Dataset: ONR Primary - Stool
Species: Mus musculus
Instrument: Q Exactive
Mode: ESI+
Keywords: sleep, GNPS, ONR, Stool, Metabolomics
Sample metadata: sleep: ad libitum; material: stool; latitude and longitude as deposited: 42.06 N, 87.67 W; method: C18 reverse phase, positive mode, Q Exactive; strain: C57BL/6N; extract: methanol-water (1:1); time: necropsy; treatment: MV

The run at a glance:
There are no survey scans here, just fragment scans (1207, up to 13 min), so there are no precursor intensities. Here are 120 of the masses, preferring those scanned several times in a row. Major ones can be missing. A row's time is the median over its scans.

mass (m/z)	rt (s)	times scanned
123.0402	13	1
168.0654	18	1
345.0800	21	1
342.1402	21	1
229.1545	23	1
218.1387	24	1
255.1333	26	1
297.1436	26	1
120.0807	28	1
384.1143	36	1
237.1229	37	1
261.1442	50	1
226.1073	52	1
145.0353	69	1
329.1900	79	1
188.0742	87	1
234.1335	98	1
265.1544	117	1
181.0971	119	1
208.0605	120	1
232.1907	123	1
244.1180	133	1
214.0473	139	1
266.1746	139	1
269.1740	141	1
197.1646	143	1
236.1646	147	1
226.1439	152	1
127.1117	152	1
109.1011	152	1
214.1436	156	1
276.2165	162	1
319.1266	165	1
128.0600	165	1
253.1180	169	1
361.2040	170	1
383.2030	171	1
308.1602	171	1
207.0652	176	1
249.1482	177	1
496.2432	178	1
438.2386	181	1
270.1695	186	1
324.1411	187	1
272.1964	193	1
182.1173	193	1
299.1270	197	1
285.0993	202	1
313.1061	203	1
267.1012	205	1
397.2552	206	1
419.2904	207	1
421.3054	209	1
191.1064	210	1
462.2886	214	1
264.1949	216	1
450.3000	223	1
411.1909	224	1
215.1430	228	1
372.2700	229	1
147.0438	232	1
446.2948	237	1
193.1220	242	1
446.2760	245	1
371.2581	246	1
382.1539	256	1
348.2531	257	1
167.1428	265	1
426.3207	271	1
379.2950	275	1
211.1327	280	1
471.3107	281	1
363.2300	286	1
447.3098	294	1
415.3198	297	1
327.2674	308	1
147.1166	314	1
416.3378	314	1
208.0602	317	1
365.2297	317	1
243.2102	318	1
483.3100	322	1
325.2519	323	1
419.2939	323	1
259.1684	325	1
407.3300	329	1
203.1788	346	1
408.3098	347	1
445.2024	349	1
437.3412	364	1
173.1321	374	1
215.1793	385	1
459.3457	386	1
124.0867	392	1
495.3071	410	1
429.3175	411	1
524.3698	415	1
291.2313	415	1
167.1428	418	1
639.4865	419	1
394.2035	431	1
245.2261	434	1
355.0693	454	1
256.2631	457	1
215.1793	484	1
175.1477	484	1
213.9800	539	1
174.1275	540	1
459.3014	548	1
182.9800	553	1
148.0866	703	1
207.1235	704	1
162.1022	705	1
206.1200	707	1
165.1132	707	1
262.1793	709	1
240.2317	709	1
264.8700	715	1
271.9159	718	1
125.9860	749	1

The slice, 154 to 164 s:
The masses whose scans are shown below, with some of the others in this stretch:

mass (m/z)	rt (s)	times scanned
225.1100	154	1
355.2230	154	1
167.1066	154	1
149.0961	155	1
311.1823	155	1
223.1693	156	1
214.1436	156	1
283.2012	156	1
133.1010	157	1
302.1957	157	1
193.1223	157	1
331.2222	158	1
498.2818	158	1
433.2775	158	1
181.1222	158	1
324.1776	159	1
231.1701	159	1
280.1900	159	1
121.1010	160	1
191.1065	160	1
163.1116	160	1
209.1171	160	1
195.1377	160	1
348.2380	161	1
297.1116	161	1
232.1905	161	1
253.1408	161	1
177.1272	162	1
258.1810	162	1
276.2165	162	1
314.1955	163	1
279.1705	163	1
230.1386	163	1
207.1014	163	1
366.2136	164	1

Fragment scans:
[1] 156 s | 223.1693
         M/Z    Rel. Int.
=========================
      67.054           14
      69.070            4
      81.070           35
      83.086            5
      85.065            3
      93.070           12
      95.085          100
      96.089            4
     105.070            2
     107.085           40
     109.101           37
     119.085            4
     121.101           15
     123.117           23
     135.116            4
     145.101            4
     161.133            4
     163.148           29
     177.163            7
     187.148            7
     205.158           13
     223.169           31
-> The ion is C14H23O2+. Confidence 1.00.
Assigned peaks:
- 223.169 C14H23O2+ precursor
- 205.158 C14H21O+ (loss of H2O)
- 187.148 C14H19+ (loss of 2 H2O)
- 177.163 C13H21+ (loss of CH2O2)
- 163.148 C12H19+ (loss of C2H4O2)
- 161.133 C12H17+ (loss of C2H6O2)
- 123.117 C9H15+
- 121.101 C9H13+
- 109.101 C8H13+
- 107.085 C8H11+
- 95.085 C7H11+
- 93.070 C7H9+
- 83.086 C6H11+
- 81.070 C6H9+
- 69.070 C5H9+
- 67.054 C5H7+

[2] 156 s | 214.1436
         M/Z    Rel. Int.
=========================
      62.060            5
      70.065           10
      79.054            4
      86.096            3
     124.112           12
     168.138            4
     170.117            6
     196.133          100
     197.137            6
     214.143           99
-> The ion is C11H20NO3+. Confidence 0.99.
Assigned peaks:
- 214.143 C11H20NO3+ precursor
- 196.133 C11H18NO2+ (loss of H2O)
- 170.117 C9H16NO2+ (loss of C2H4O)
- 124.112 C8H14N+ (loss of C3H6O3)
- 79.054 C6H7+
- 70.065 C4H8N+
- 62.060 C2H8NO+

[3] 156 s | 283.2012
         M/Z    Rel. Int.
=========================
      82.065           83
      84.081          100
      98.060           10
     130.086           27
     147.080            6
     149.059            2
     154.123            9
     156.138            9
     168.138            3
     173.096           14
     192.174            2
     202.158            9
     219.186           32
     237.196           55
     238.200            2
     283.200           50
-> The ion is C15H27N2O3+. Confidence 0.96.
Assigned peaks:
- 283.200 C15H27N2O3+ precursor
- 237.196 C14H25N2O+ (loss of CH2O2)
- 219.186 C14H23N2+ (loss of CH2O2 + H2O)
- 202.158 C14H20N+
- 173.096 C12H13O+
- 156.138 C9H18NO+
- 154.123 C9H16NO+
- 147.080 C10H11O+
- 130.086 C6H12NO2+
- 98.060 C5H8NO+
- 84.081 C5H10N+
- 82.065 C5H8N+

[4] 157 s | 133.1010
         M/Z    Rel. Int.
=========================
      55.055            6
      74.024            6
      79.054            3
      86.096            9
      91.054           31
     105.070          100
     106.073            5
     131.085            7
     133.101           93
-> The ion is C10H13+. Confidence 1.00.
Assigned peaks:
- 133.101 C10H13+ precursor
- 105.070 C8H9+ (loss of C2H4)
- 91.054 C7H7+ (loss of C3H6)
- 55.055 C4H7+ (loss of C6H6)

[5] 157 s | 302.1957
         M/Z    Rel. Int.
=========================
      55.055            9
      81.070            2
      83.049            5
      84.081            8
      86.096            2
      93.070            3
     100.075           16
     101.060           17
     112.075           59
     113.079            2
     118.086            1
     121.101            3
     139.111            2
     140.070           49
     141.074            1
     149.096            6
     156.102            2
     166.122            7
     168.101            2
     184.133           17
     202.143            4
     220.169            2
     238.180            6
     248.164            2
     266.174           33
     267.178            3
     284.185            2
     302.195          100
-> Ion C15H28NO5+, likely [M+H]+ of C15H27NO5; structure open. Confidence 0.92.
Assigned peaks:
- 302.195 C15H28NO5+ precursor
- 266.174 C15H24NO3+ (loss of 2 H2O)
- 238.180 C14H24NO2+ (loss of CH2O2 + H2O)
- 202.143 C10H20NO3+
- 184.133 C10H18NO2+
- 166.122 C10H16NO+
- 149.096 C10H13O+
- 140.070 C7H10NO2+
- 121.101 C9H13+
- 112.075 C6H10NO+
- 101.060 C5H9O2+
- 100.075 C5H10NO+
- 93.070 C7H9+
- 84.081 C5H10N+
- 83.049 C5H7O+
- 81.070 C6H9+
- 55.055 C4H7+

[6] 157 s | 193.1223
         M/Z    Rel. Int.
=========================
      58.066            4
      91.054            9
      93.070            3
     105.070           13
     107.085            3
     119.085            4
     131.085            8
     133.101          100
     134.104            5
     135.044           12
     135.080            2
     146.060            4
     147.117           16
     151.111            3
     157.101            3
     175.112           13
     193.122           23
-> The ion is C12H17O2+. Confidence 1.00.
Assigned peaks:
- 193.122 C12H17O2+ precursor
- 175.112 C12H15O+ (loss of H2O)
- 147.117 C11H15+ (loss of CH2O2)
- 135.044 C8H7O2+ (loss of C4H10)
- 133.101 C10H13+ (loss of C2H4O2)
- 131.085 C10H11+ (loss of C2H6O2)
- 119.085 C9H11+ (loss of C3H6O2)
- 105.070 C8H9+ (loss of C4H8O2)
- 91.054 C7H7+

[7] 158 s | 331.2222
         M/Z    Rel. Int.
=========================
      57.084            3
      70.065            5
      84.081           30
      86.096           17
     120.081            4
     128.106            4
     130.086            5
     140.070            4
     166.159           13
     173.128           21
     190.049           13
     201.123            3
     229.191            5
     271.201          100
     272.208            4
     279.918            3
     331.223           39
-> Best ion formula, uncertain: C16H31N2O5+. Confidence 0.69. Likely class: Carboxylic acids and derivatives.
Assigned peaks:
- 331.223 C16H31N2O5+ precursor
- 271.201 C14H27N2O3+ (loss of C2H4O2)
- 229.191 C12H25N2O2+
- 173.128 C8H17N2O2+
- 166.159 C11H20N+
- 130.086 C6H12NO2+
- 128.106 C7H14NO+
- 86.096 C5H12N+
- 84.081 C5H10N+
- 70.065 C4H8N+

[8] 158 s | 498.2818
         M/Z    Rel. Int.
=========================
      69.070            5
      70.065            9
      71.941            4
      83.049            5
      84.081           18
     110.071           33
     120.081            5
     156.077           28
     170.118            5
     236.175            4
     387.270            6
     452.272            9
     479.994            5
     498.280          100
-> Best ion formula, uncertain: C24H40N3O8+. This scan alone may not settle the call. Confidence 0.61.
Assigned peaks:
- 498.280 C24H40N3O8+ precursor
- 236.175 C13H22N3O+
- 170.118 C9H16NO2+
- 156.077 C6H10N3O2+
- 120.081 C8H10N+
- 110.071 C5H8N3+
- 84.081 C5H10N+
- 83.049 C5H7O+
- 70.065 C4H8N+
- 69.070 C5H9+

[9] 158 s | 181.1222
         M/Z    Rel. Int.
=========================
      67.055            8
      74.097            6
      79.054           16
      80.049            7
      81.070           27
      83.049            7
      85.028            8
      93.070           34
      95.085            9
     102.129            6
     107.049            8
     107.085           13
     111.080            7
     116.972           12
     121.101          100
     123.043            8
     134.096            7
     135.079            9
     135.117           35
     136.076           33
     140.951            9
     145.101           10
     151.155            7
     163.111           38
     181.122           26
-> Ion C11H17O2+, likely [M+H]+ of C11H16O2; structure open. Confidence 0.85.
Assigned peaks:
- 181.122 C11H17O2+ precursor
- 163.111 C11H15O+ (loss of H2O)
- 145.101 C11H13+ (loss of 2 H2O)
- 135.117 C10H15+ (loss of CH2O2)
- 135.079 C9H11O+ (loss of C2H6O)
- 123.043 C7H7O2+ (loss of C4H10)
- 121.101 C9H13+ (loss of C2H4O2)
- 111.080 C7H11O+ (loss of C4H6O)
- 107.085 C8H11+ (loss of C3H6O2)
- 107.049 C7H7O+ (loss of C4H10O)
- 95.085 C7H11+ (loss of C4H6O2)
- 93.070 C7H9+ (loss of C4H8O2)
- 85.028 C4H5O2+ (loss of C7H12)
- 83.049 C5H7O+ (loss of C6H10O)
- 81.070 C6H9+
- 79.054 C6H7+
- 67.055 C5H7+

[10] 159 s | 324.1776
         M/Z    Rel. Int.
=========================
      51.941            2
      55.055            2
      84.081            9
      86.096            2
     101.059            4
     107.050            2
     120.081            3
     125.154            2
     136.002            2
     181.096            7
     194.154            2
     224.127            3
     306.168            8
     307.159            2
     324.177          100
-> Elutes with scan 5, and together they fit one molecule, C15H27NO5, as [M+H]+ there and [M+Na]+ here. That would make the ion C15H27NNaO5+.
Assigned peaks:
- 324.177 C15H27NNaO5+ precursor
- 306.168 C15H25NNaO4+ (loss of H2O)
- 224.127 C10H19NNaO3+
- 194.154 C12H20NO+
- 120.081 C8H10N+
- 107.050 C7H7O+
- 101.059 C5H9O2+
- 86.096 C5H12N+
- 84.081 C5H10N+
- 55.055 C4H7+

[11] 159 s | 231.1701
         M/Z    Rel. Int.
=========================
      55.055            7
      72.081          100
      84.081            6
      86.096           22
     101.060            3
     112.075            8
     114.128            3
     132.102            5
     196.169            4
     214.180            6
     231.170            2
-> Ion C11H23N2O3+, likely [M+H]+ of C11H22N2O3; structure open. Confidence 1.00. Likely class: Carboxylic acids and derivatives.
Chance of each structure for C11H22N2O3 [M+H]+:
- Valylleucine, CC(C)CC(NC(=O)C(N)C(C)C)C(=O)O: 12%
- ValylIsoleucine, CCC(C)C(NC(=O)C(N)C(C)C)C(=O)O: 7%
- not listed: 81%
Assigned peaks:
- 231.170 C11H23N2O3+ precursor
- 132.102 C6H14NO2+ (loss of C5H9NO)
- 112.075 C6H10NO+
- 86.096 C5H12N+
- 84.081 C5H10N+
- 72.081 C4H10N+
- 55.055 C4H7+

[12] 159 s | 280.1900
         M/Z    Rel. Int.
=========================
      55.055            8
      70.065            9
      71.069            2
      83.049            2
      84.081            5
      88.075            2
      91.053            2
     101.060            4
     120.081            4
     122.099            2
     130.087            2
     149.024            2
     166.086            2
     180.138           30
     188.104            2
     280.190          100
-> The ion is C16H26NO3+. Confidence 0.99.
Assigned peaks:
- 280.190 C16H26NO3+ precursor
- 180.138 C11H18NO+
- 166.086 C9H12NO2+
- 149.024 C8H5O3+
- 130.087 C6H12NO2+
- 120.081 C8H10N+
- 101.060 C5H9O2+
- 91.053 C7H7+
- 88.075 C4H10NO+
- 84.081 C5H10N+
- 83.049 C5H7O+
- 70.065 C4H8N+
- 55.055 C4H7+

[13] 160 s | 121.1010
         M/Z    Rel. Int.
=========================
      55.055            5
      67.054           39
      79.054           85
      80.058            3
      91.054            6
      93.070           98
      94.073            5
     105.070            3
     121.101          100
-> The ion is C9H13+. Confidence 1.00.
Assigned peaks:
- 121.101 C9H13+ precursor
- 93.070 C7H9+ (loss of C2H4)
- 91.054 C7H7+ (loss of C2H6)
- 79.054 C6H7+ (loss of C3H6)
- 67.054 C5H7+ (loss of C4H6)
- 55.055 C4H7+ (loss of C5H6)

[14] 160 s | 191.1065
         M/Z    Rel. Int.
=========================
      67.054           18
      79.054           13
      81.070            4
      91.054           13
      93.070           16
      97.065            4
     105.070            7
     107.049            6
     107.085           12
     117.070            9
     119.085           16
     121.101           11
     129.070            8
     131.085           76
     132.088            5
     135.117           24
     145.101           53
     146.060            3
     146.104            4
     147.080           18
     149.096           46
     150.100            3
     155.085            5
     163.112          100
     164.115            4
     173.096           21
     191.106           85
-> The ion is C12H15O2+. Confidence 1.00.
Assigned peaks:
- 191.106 C12H15O2+ precursor
- 173.096 C12H13O+ (loss of H2O)
- 163.112 C11H15O+ (loss of CO)
- 155.085 C12H11+ (loss of 2 H2O)
- 149.096 C10H13O+ (loss of C2H2O)
- 147.080 C10H11O+ (loss of C2H4O)
- 145.101 C11H13+ (loss of CH2O2)
- 135.117 C10H15+ (loss of C2O2)
- 131.085 C10H11+ (loss of C2H4O2)
- 129.070 C10H9+ (loss of C2H6O2)
- 121.101 C9H13+ (loss of C3H2O2)
- 119.085 C9H11+ (loss of C3H4O2)
- 117.070 C9H9+ (loss of C3H6O2)
- 107.085 C8H11+ (loss of C4H4O2)
- 107.049 C7H7O+ (loss of C5H8O)
- 105.070 C8H9+ (loss of C4H6O2)
- 97.065 C6H9O+ (loss of C6H6O)
- 93.070 C7H9+ (loss of C5H6O2)
- 91.054 C7H7+
- 79.054 C6H7+
- 67.054 C5H7+

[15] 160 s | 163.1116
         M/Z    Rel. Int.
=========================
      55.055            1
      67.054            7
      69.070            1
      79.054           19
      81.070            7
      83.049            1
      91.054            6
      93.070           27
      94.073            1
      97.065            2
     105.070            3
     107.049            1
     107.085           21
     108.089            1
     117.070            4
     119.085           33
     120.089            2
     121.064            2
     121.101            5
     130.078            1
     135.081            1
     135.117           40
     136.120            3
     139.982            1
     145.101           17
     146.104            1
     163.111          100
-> Appears at about the same time as scan 9, and the two masses fit one molecule, C11H16O2, as [M+H]+ there and [M+H-H2O]+ here. So this ion is probably C11H15O+.
Assigned peaks:
- 163.111 C11H15O+ precursor
- 145.101 C11H13+ (loss of H2O)
- 135.117 C10H15+ (loss of CO)
- 121.101 C9H13+ (loss of C2H2O)
- 121.064 C8H9O+ (loss of C3H6)
- 119.085 C9H11+ (loss of C2H4O)
- 117.070 C9H9+ (loss of C2H6O)
- 107.085 C8H11+ (loss of C3H4O)
- 105.070 C8H9+ (loss of C3H6O)
- 97.065 C6H9O+ (loss of C5H6)
- 93.070 C7H9+ (loss of C4H6O)
- 91.054 C7H7+ (loss of C4H8O)
- 81.070 C6H9+ (loss of C5H6O)
- 79.054 C6H7+ (loss of C5H8O)
- 67.054 C5H7+ (loss of C6H8O)

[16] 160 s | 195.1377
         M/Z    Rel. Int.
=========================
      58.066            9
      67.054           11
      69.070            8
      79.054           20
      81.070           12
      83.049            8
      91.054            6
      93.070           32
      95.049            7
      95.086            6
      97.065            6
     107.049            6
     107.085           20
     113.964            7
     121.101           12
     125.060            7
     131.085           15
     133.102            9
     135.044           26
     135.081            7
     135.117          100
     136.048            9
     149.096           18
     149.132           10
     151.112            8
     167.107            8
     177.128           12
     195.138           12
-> The ion is C12H19O2+. Confidence 1.00.
Assigned peaks:
- 195.138 C12H19O2+ precursor
- 177.128 C12H17O+ (loss of H2O)
- 167.107 C10H15O2+ (loss of C2H4)
- 151.112 C10H15O+ (loss of C2H4O)
- 149.132 C11H17+ (loss of CH2O2)
- 149.096 C10H13O+ (loss of C2H6O)
- 135.117 C10H15+ (loss of C2H4O2)
- 135.081 C9H11O+ (loss of C3H8O)
- 133.102 C10H13+ (loss of C2H6O2)
- 131.085 C10H11+
- 125.060 C7H9O2+ (loss of C5H10)
- 121.101 C9H13+ (loss of C3H6O2)
- 107.085 C8H11+ (loss of C4H8O2)
- 107.049 C7H7O+ (loss of C5H12O)
- 97.065 C6H9O+ (loss of C6H10O)
- 95.086 C7H11+
- 95.049 C6H7O+
- 93.070 C7H9+
- 91.054 C7H7+
- 83.049 C5H7O+
- 81.070 C6H9+
- 79.054 C6H7+
- 69.070 C5H9+
- 67.054 C5H7+

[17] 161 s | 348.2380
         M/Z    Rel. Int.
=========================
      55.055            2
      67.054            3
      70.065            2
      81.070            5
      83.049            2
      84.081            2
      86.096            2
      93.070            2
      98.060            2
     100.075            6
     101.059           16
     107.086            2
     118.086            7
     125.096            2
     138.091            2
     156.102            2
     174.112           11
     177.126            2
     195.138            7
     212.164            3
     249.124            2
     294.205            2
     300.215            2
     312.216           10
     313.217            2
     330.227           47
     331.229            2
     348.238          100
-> Ion C17H34NO6+, likely [M+H]+ of C17H33NO6; structure open. Confidence 0.84. Likely class: Fatty Acyls.
Assigned peaks:
- 348.238 C17H34NO6+ precursor
- 330.227 C17H32NO5+ (loss of H2O)
- 312.216 C17H30NO4+ (loss of 2 H2O)
- 294.205 C17H28NO3+ (loss of 3 H2O)
- 212.164 C12H22NO2+
- 177.126 C12H17O+
- 174.112 C8H16NO3+
- 156.102 C8H14NO2+
- 138.091 C8H12NO+
- 118.086 C5H12NO2+
- 101.059 C5H9O2+
- 100.075 C5H10NO+
- 86.096 C5H12N+
- 84.081 C5H10N+
- 81.070 C6H9+
- 70.065 C4H8N+
- 67.054 C5H7+
- 55.055 C4H7+

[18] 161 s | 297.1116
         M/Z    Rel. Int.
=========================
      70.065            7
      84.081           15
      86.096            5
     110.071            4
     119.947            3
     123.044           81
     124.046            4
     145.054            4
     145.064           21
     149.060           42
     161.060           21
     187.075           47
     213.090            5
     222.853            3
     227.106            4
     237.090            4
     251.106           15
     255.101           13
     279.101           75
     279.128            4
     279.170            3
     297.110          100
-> The ion at 149.060 would be the monomer if this is a proton-bound dimer. Losses from the precursor: H2O to 279.101, C2H2O to 255.101, CH2O2 to 251.106. Small ions: 110.071 C5H8N3+, 86.096 C5H12N+, 84.081 C5H10N+, 70.065 C4H8N+. Often a marker: 84.081 (lysine or pipecolate immonium); isomers are possible.

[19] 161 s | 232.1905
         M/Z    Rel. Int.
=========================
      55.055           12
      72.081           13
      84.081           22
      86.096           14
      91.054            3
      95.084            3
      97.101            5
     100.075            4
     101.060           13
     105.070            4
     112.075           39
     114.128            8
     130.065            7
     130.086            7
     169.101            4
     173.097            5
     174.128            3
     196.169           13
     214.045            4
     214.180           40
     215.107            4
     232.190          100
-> Ion C12H26NO3+, likely [M+H]+ of C12H25NO3; structure open. Confidence 0.96.
Assigned peaks:
- 232.190 C12H26NO3+ precursor
- 214.180 C12H24NO2+ (loss of H2O)
- 196.169 C12H22NO+ (loss of 2 H2O)
- 130.086 C6H12NO2+
- 114.128 C7H16N+
- 112.075 C6H10NO+
- 105.070 C8H9+
- 101.060 C5H9O2+
- 100.075 C5H10NO+
- 97.101 C7H13+
- 91.054 C7H7+
- 86.096 C5H12N+
- 84.081 C5H10N+
- 72.081 C4H10N+
- 55.055 C4H7+

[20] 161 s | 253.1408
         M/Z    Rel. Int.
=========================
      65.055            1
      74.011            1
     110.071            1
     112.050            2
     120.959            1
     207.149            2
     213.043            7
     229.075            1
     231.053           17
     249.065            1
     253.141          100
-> Small ions: 112.050 C4H6N3O+, 110.071 C5H8N3+.

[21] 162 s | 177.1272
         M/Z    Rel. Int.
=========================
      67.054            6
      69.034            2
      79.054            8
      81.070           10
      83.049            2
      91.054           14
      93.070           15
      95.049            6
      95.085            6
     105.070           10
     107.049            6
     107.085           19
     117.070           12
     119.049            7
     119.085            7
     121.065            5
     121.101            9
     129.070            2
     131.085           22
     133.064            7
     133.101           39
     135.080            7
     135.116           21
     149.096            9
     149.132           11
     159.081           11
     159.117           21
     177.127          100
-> The ion is C12H17O+. Confidence 1.00.
Assigned peaks:
- 177.127 C12H17O+ precursor
- 159.117 C12H15+ (loss of H2O)
- 149.132 C11H17+ (loss of CO)
- 149.096 C10H13O+ (loss of C2H4)
- 135.116 C10H15+ (loss of C2H2O)
- 135.080 C9H11O+ (loss of C3H6)
- 133.101 C10H13+ (loss of C2H4O)
- 133.064 C9H9O+ (loss of C3H8)
- 131.085 C10H11+ (loss of C2H6O)
- 129.070 C10H9+
- 121.101 C9H13+ (loss of C3H4O)
- 121.065 C8H9O+ (loss of C4H8)
- 119.085 C9H11+ (loss of C3H6O)
- 119.049 C8H7O+ (loss of C4H10)
- 117.070 C9H9+ (loss of C3H8O)
- 107.085 C8H11+ (loss of C4H6O)
- 107.049 C7H7O+ (loss of C5H10)
- 105.070 C8H9+ (loss of C4H8O)
- 95.085 C7H11+ (loss of C5H6O)
- 95.049 C6H7O+ (loss of C6H10)
- 93.070 C7H9+ (loss of C5H8O)
- 91.054 C7H7+ (loss of C5H10O)
- 83.049 C5H7O+ (loss of C7H10)
- 81.070 C6H9+ (loss of C6H8O)
- 79.054 C6H7+ (loss of C6H10O)
- 69.034 C4H5O+
- 67.054 C5H7+

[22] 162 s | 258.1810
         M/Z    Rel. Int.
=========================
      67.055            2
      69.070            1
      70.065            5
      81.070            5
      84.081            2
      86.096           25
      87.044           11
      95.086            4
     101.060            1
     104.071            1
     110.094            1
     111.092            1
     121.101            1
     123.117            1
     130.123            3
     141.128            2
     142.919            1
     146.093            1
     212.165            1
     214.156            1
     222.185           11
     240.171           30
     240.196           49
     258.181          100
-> Losses from the precursor: H2O to 240.171. Small ions: 130.123 C7H16NO+, 95.086 C7H11+, 87.044 C4H7O2+, 86.096 C5H12N+, 81.070 C6H9+, 70.065 C4H8N+. Often a marker: 86.096 (leucine or isoleucine immonium); isomers are possible.

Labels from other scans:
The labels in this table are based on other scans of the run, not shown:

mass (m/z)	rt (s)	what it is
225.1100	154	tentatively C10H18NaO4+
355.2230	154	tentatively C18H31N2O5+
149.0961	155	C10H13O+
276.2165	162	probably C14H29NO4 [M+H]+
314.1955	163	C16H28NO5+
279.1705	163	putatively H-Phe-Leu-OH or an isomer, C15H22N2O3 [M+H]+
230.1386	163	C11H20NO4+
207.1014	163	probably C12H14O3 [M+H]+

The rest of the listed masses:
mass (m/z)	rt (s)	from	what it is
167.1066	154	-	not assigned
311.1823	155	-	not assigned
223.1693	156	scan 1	C14H23O2+
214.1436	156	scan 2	C11H20NO3+
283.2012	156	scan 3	C15H27N2O3+
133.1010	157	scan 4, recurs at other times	C10H13+ (perhaps background, or a peak's tail)
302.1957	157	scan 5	probably C15H27NO5 [M+H]+
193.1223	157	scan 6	C12H17O2+
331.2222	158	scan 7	tentatively C16H31N2O5+
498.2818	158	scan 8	tentatively C24H40N3O8+
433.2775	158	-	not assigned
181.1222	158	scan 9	probably C11H16O2 [M+H]+
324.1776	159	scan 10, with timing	probably [M+Na]+ of the molecule that gives 302.1957 (C15H27NO5)
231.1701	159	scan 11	probably C11H22N2O3 [M+H]+
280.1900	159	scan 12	C16H26NO3+
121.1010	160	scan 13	C9H13+
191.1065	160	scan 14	C12H15O2+
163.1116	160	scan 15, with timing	probably [M+H-H2O]+ of the molecule that gives 181.1222 (C11H16O2)
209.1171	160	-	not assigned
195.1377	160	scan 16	C12H19O2+
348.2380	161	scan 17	probably C17H33NO6 [M+H]+
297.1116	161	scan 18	not assigned
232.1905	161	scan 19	probably C12H25NO3 [M+H]+
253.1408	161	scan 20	not assigned
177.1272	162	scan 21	C12H17O+
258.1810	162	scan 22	not assigned
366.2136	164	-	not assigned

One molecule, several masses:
- At 157 s, 2 masses probably come from one molecule, C15H27NO5: 302.1957 [M+H]+ and 324.1776 [M+Na]+.
- At 158 s, 2 masses probably come from one molecule, C11H16O2: 181.1222 [M+H]+ and 163.1116 [M+H-H2O]+.